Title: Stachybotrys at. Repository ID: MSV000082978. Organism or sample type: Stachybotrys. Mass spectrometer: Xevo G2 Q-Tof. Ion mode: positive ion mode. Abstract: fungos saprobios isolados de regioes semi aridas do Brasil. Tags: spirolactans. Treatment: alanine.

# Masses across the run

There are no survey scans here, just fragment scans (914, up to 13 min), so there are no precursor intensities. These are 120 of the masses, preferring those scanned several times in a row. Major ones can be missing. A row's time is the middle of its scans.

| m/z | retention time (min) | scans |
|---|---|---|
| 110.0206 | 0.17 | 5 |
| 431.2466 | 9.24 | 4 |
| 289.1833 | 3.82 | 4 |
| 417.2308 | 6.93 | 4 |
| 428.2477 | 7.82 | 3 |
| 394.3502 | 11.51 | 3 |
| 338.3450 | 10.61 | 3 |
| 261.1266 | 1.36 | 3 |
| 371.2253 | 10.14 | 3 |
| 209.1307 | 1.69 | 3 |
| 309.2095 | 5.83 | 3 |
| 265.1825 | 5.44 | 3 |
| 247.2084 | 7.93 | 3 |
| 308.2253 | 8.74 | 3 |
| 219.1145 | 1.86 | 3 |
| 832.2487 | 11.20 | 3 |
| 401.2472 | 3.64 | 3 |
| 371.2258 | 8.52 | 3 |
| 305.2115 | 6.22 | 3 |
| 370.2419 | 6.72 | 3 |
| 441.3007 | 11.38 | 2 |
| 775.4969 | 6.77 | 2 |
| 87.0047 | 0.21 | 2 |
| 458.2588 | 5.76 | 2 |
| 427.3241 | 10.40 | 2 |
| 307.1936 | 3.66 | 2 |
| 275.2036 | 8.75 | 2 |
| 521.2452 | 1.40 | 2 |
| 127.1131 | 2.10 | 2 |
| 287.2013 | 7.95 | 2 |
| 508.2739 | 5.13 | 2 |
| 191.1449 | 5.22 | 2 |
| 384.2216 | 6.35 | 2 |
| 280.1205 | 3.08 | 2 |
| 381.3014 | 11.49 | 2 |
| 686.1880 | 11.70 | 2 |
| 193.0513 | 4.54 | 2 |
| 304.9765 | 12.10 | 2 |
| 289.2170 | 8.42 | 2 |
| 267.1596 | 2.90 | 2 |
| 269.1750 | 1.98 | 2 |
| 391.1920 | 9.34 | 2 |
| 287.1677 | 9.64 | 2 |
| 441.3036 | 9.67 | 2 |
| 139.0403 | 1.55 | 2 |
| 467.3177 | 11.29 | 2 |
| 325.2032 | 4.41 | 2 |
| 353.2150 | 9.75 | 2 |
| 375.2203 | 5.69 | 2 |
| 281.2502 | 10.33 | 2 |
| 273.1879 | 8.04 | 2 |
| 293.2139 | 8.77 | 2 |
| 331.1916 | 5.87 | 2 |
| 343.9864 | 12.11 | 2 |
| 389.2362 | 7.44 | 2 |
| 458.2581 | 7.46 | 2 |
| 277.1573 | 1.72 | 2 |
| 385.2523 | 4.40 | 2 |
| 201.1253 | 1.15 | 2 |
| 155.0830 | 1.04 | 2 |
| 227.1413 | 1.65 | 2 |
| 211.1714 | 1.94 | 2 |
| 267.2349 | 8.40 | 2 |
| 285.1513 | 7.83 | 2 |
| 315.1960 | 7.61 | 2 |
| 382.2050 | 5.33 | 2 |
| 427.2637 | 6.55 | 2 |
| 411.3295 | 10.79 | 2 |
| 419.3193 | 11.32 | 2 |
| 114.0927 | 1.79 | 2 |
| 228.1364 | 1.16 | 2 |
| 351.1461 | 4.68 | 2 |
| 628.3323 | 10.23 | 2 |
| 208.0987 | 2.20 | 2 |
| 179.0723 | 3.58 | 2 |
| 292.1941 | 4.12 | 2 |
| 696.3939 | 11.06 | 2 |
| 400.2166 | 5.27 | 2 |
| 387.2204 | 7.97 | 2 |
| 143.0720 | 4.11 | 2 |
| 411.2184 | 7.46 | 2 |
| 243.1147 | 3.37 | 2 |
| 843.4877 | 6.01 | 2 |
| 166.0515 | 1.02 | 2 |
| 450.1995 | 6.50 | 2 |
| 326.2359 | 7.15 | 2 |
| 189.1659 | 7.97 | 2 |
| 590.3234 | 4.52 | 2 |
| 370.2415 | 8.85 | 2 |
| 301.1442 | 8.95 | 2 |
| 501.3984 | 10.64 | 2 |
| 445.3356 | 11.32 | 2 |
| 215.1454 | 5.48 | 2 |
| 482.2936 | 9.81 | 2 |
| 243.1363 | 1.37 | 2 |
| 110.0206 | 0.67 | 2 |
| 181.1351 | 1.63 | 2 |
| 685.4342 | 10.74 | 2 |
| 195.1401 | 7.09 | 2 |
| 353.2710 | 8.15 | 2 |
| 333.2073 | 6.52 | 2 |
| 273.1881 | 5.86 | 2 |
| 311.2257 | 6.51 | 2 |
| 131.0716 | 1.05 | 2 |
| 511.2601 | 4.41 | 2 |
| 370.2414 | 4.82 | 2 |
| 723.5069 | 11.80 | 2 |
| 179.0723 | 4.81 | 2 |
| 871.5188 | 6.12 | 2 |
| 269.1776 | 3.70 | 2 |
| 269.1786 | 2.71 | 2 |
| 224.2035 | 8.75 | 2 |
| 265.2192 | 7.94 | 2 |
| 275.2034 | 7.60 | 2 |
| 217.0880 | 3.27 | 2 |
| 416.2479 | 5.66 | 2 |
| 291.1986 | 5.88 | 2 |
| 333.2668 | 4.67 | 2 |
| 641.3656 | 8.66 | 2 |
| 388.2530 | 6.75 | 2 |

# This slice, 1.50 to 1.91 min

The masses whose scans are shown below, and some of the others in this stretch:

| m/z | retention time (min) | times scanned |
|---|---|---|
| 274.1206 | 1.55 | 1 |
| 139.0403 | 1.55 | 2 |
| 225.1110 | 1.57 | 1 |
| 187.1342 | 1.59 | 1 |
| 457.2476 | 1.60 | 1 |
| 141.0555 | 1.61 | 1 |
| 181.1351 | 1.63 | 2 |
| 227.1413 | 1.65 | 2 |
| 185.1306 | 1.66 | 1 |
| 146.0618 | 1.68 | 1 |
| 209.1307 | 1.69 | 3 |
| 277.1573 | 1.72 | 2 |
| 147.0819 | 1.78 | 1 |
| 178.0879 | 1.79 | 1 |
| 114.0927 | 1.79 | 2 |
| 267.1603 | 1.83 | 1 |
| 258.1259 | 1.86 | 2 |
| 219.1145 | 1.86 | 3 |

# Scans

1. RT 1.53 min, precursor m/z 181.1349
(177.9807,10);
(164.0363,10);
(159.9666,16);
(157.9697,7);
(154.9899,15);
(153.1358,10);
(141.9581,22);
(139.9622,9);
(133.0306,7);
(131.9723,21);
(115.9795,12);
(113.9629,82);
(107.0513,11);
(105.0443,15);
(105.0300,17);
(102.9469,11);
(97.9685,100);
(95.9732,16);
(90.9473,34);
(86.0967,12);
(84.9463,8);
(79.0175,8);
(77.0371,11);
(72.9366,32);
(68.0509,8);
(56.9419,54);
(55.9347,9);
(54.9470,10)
Ion formula probably C10H17N2O+. A better scan would help confirm this. Much of the strong signal is not assigned to this ion.

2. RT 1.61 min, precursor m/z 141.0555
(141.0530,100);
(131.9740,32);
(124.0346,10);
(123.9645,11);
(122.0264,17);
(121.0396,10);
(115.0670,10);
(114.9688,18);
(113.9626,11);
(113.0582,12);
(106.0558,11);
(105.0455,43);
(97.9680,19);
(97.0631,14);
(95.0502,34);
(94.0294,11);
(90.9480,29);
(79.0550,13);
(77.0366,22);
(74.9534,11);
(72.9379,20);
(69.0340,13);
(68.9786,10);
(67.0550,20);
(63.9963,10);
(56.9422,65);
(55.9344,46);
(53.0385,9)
Ion formula probably C7H9O3+. Much of the strong signal is not assigned to this ion.

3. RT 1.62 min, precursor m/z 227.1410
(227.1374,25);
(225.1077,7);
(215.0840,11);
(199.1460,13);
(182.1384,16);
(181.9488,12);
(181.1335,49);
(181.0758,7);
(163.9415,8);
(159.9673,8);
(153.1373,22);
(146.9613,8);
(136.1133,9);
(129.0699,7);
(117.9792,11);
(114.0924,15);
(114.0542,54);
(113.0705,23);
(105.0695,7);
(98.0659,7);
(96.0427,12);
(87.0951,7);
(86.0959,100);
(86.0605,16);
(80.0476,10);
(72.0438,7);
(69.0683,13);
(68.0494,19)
Ion C11H19N2O3+, likely [M+H]+ of C11H18N2O3; structure open. Confidence 0.81.
Assigned peaks:
68.0494 C4H6N+
72.0438 C3H6NO+
86.0605 C4H8NO+
86.0959 C5H12N+
105.0695 C8H9+
113.0705 C5H9N2O+
114.0542 C5H8NO2+
129.0699 C10H9+
153.1373 C9H17N2+
181.1335 C10H17N2O+
227.1374 C11H19N2O3+ (precursor)
Ranked candidates for C11H18N2O3 [M+H]+:
cyclo(2-Hydroxy-Pro-Leu), CC(C)CC1NC(=O)C2(O)CCCN2C1=O (19%)
cyclo(L-Leu-L-4-Hyp), CC(C)CC1NC(=O)C2CC(O)CN2C1=O (8%)
Staphyloamide A, CCC(C)C1NC(=O)C2(O)CCCN2C1=O (4%)
none of these (69%)

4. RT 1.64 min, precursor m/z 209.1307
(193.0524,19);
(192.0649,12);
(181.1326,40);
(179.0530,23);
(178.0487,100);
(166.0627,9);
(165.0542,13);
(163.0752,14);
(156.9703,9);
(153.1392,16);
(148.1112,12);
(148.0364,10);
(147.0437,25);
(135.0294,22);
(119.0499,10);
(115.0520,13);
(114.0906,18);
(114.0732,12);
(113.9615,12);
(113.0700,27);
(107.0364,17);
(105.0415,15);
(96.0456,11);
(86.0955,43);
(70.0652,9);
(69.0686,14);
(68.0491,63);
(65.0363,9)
Appears at about the same time as scan 3, and the two masses fit one molecule, C11H18N2O3, as [M+H]+ there and [M+H-H2O]+ here. The ion is then C11H17N2O2+.

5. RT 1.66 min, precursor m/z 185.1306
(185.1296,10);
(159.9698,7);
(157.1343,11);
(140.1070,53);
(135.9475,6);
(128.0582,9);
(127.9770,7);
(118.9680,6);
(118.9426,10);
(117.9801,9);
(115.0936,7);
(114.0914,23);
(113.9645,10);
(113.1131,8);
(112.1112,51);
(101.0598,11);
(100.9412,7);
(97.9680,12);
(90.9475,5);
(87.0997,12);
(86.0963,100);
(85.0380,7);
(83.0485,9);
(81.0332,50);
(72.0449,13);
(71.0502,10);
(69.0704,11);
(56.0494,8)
Ion C9H17N2O2+, likely [M+H]+ of C9H16N2O2; structure open. Confidence 0.96.
Assigned peaks:
56.0494 C3H6N+
69.0704 C5H9+
72.0449 C3H6NO+
81.0332 C5H5O+
83.0485 C5H7O+
86.0963 C5H12N+
101.0598 C5H9O2+
112.1112 C7H14N+
114.0914 C6H12NO+
140.1070 C8H14NO+
157.1343 C8H17N2O+
185.1296 C9H17N2O2+ (precursor)
Ranked candidates for C9H16N2O2 [M+H]+:
3-[(2S)-Butan-2-yl]-6-methylpiperazine-2,5-dione, CCC(C)C1NC(=O)C(C)NC1=O (15%)
3-methyl-6-(2-methylpropyl)piperazine-2,5-dione, CC(C)CC1NC(=O)C(C)NC1=O (13%)
none of these (72%)

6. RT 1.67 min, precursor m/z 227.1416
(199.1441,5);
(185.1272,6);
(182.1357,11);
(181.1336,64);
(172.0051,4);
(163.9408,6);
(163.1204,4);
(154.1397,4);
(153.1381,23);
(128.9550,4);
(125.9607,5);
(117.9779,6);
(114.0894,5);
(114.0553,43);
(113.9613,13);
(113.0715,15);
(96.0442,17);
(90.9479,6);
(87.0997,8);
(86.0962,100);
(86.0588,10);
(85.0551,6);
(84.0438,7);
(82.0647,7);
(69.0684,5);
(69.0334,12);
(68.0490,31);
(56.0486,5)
Ion C11H19N2O3+, likely [M+H]+ of C11H18N2O3; structure open. Confidence 0.88. Class: Carboxylic acids and derivatives.
Assigned peaks:
56.0486 C3H6N+
68.0490 C4H6N+
69.0334 C4H5O+
82.0647 C5H8N+
84.0438 C4H6NO+
86.0588 C4H8NO+
86.0962 C5H12N+
96.0442 C5H6NO+
113.0715 C5H9N2O+
114.0553 C5H8NO2+
153.1381 C9H17N2+
181.1336 C10H17N2O+
185.1272 C9H17N2O2+
199.1441 C10H19N2O2+
Ranked candidates for C11H18N2O3 [M+H]+:
CC(C)CC1NC(=O)C2C(O)CCN2C1=O (6%)
CCC(C)C1NC(=O)C2C(O)CCN2C1=O (6%)
CC(C)CC1N=C(O)C2CCC(O)N2C1=O (5%)
Staphyloamide A, CCC(C)C1NC(=O)C2(O)CCCN2C1=O (4%)
none of these (79%)

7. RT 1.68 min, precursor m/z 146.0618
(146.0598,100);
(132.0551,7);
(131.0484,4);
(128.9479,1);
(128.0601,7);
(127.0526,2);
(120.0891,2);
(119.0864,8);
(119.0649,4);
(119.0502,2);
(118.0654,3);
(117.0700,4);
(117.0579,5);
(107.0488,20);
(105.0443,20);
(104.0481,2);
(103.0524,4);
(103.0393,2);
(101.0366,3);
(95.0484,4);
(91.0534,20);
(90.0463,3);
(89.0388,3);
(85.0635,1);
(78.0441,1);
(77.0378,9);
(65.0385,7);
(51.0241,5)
Composition C9H8NO+; not identified further.

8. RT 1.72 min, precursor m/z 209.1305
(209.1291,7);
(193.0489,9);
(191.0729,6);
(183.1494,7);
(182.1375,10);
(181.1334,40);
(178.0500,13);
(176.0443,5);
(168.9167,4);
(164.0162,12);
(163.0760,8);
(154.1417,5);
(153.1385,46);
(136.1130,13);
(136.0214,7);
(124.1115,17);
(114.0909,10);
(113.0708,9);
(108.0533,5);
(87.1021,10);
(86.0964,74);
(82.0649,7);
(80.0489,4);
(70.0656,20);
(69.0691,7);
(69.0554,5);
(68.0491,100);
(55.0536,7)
Comes out with scan 3, and the two masses fit one molecule, C11H18N2O3, as [M+H]+ there and [M+H-H2O]+ here. That would make the ion C11H17N2O2+.
Assigned peaks:
55.0536 C4H7+
68.0491 C4H6N+
69.0691 C5H9+
70.0656 C4H8N+
80.0489 C5H6N+
82.0649 C5H8N+
86.0964 C5H12N+
113.0708 C5H9N2O+
114.0909 C6H12NO+
124.1115 C8H14N+
153.1385 C9H17N2+
163.0760 C10H11O2+
181.1334 C10H17N2O+
209.1291 C11H17N2O2+ (precursor)

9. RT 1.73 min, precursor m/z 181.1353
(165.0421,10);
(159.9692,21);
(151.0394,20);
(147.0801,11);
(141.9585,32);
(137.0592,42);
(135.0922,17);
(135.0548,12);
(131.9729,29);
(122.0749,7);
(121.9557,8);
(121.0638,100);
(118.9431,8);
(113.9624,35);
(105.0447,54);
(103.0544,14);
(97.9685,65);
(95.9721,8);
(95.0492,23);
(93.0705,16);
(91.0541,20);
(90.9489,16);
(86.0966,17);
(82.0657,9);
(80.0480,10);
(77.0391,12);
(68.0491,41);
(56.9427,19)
Ion formula probably C10H17N2O+. A better scan would help confirm this. Much of the strong signal is not assigned to this ion.

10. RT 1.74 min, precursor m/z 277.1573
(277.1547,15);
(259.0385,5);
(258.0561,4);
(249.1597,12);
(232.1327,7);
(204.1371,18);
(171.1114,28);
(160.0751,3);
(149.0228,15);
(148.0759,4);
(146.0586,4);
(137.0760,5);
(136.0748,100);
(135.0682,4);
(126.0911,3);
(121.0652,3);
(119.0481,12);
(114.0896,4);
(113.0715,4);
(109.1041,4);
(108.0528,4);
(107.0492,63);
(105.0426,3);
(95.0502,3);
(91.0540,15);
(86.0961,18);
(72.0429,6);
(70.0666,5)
Formula C15H20N2O3, ion [M+H]+. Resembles Cyclo(Tyr-Leu) (CC(C)CC1NC(=O)C(Cc2ccc(O)cc2)NC1=O) but not peak for peak; possibly an isomer.
Assigned peaks:
86.0961 C5H12N+
91.0540 C7H7+
107.0492 C7H7O+
119.0481 C8H7O+
121.0652 C8H9O+
126.0911 C7H12NO+
136.0748 C8H10NO+
148.0759 C9H10NO+
171.1114 C8H15N2O2+
204.1371 C13H18NO+
232.1327 C14H18NO2+
249.1597 C14H21N2O2+
277.1547 C15H21N2O3+ (precursor)

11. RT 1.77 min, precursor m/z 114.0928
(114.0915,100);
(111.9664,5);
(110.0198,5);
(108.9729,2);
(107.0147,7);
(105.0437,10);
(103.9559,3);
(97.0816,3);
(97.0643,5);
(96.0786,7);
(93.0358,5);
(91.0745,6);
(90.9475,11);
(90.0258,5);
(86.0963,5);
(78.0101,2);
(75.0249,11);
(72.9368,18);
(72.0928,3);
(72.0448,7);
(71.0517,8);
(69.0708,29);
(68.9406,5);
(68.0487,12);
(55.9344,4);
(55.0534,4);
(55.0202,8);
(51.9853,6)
Ion C6H12NO+, likely [M+H]+ of C6H11NO; structure open.

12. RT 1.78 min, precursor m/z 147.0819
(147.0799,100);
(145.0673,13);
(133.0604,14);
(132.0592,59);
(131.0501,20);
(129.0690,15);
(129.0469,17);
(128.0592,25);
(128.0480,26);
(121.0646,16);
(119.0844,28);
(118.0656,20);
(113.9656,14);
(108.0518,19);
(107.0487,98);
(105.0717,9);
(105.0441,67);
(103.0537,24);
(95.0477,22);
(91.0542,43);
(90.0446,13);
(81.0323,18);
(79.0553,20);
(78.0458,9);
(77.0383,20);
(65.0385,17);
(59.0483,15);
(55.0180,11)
Composition C10H11O+; not identified further. A better scan would help confirm this.

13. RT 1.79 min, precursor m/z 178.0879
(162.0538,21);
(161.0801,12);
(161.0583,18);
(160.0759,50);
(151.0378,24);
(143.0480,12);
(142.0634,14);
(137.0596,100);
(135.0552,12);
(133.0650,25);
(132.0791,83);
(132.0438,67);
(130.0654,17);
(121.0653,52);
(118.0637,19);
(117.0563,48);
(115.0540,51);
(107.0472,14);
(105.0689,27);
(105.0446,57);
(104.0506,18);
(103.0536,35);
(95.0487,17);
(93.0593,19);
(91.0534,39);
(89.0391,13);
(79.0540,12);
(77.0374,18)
Composition C10H12NO2+; not identified further. Confidence 0.99.
Assigned peaks:
77.0374 C6H5+
79.0540 C6H7+
89.0391 C7H5+
91.0534 C7H7+
95.0487 C6H7O+
103.0536 C8H7+
105.0689 C8H9+
115.0540 C9H7+
117.0563 C8H7N+•
121.0653 C8H9O+
130.0654 C9H8N+
132.0438 C8H6NO+
133.0650 C9H9O+
137.0596 C8H9O2+
143.0480 C10H7O+
160.0759 C10H10NO+
161.0583 C10H9O2+
162.0538 C9H8NO2+

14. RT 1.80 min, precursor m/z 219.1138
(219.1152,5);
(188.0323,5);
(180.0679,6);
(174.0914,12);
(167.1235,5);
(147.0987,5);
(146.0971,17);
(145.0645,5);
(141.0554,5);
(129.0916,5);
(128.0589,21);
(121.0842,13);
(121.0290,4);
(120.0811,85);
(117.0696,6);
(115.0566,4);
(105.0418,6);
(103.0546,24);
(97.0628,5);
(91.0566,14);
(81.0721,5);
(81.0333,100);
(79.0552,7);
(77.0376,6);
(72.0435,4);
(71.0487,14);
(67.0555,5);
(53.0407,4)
Ion C12H15N2O2+, likely [M+H]+ of C12H14N2O2; structure open. A better scan would help confirm this. Confidence 0.74.
Assigned peaks:
71.0487 C4H7O+
72.0435 C3H6NO+
77.0376 C6H5+
81.0333 C5H5O+
103.0546 C8H7+
117.0696 C9H9+
120.0811 C8H10N+
121.0290 C7H5O2+
145.0645 C10H9O+
146.0971 C10H12N+
174.0914 C11H12NO+

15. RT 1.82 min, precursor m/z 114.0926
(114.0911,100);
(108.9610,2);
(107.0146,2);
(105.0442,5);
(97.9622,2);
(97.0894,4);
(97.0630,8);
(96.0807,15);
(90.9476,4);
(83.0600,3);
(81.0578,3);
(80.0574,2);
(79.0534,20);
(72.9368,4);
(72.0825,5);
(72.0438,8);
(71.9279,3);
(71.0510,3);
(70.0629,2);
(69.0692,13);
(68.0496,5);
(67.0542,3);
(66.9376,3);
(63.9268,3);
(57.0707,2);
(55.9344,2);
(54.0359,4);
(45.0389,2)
Ion C6H12NO+, likely [M+H]+ of C6H11NO; structure open. Confidence 0.77.
Assigned peaks:
57.0707 C4H9+
67.0542 C5H7+
68.0496 C4H6N+
69.0692 C5H9+
72.0438 C3H6NO+
79.0534 C6H7+
96.0807 C6H10N+
114.0911 C6H12NO+ (precursor)
Ranked candidates:
Caprolactam, OC1=NCCCCC1 as [M+H]+ (11%)
Leucine, CC(C)CC(N)C(=O)O as [M+H-H2O]+ (6%)
none of these (83%)

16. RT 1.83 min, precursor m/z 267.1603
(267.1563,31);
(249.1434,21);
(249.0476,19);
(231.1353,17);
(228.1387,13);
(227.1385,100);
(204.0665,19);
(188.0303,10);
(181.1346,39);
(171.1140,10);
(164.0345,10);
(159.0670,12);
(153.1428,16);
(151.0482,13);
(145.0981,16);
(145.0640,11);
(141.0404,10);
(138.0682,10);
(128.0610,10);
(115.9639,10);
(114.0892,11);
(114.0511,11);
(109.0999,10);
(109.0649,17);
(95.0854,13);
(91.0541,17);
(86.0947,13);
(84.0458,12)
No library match. No confident formula. Precursor loses 2 H2O to 231.1353. By mass alone: 109.0649 C7H9O+, 95.0854 C7H11+, 91.0541 C7H7+. Commonly read as 91.0541 (benzyl or tropylium), though other structures fit.

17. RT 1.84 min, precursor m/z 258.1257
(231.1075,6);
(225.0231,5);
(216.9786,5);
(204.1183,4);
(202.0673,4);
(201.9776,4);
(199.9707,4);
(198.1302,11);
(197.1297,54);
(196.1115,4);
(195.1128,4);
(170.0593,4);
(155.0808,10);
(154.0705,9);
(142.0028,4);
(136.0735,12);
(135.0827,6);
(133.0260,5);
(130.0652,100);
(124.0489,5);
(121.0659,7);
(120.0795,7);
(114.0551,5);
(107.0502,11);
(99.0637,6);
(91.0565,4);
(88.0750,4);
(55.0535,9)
Ion C14H16N3O2+, likely [M+H]+ of C14H15N3O2; structure open. Confidence 0.90.
Assigned peaks:
55.0535 C4H7+
88.0750 C4H10NO+
114.0551 C5H8NO2+
120.0795 C8H10N+
130.0652 C9H8N+
155.0808 C7H11N2O2+
170.0593 C11H8NO+
Ranked candidates for C14H15N3O2 [M+H]+:
Indolemycin, CN=C1N=C(O)C(C(C)c2c[nH]c3ccccc23)O1 (32%)
none of these (68%)

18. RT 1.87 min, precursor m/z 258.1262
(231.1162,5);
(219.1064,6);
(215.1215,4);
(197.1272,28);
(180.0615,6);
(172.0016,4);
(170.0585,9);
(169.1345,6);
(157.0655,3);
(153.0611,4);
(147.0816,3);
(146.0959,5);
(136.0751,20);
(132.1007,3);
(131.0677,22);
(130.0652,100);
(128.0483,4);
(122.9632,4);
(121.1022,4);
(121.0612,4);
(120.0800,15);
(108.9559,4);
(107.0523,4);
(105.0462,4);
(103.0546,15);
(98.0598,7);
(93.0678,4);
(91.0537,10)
Ion C14H16N3O2+, likely [M+H]+ of C14H15N3O2; structure open. Confidence 0.87.
Assigned peaks:
91.0537 C7H7+
98.0598 C5H8NO+
103.0546 C8H7+
120.0800 C8H10N+
130.0652 C9H8N+
136.0751 C8H10NO+
146.0959 C10H12N+
170.0585 C11H8NO+

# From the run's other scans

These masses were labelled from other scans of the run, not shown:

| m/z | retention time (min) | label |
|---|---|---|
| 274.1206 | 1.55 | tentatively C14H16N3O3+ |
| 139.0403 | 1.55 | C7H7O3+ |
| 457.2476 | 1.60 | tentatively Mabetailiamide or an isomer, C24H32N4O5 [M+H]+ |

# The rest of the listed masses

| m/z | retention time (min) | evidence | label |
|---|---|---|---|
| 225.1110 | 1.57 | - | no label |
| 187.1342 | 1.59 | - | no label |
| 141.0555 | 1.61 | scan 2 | tentatively C7H9O3+ (the spectrum may be mixed) |
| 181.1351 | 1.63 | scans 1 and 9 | tentatively C10H17N2O+ (the spectrum may be mixed) |
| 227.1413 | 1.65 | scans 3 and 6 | probably C11H18N2O3 [M+H]+ |
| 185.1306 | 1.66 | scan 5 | probably C9H16N2O2 [M+H]+ |
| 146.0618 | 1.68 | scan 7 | probably C9H8NO+ |
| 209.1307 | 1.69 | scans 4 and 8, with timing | probably [M+H-H2O]+ of the molecule that gives 227.1413 (C11H18N2O3) |
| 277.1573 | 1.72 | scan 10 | tentatively Cyclo(Tyr-Leu) or an isomer, C15H20N2O3 [M+H]+ |
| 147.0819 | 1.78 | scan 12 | probably C10H11O+ |
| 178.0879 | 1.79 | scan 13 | C10H12NO2+ |
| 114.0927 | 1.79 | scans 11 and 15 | probably C6H11NO [M+H]+ |
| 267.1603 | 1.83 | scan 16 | no label |
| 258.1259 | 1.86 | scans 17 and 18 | probably C14H15N3O2 [M+H]+ |
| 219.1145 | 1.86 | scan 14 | probably C12H14N2O2 [M+H]+ |

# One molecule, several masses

- At 1.65 min, 2 masses probably come from one molecule, C11H18N2O3: 227.1413 [M+H]+ and 209.1307 [M+H-H2O]+.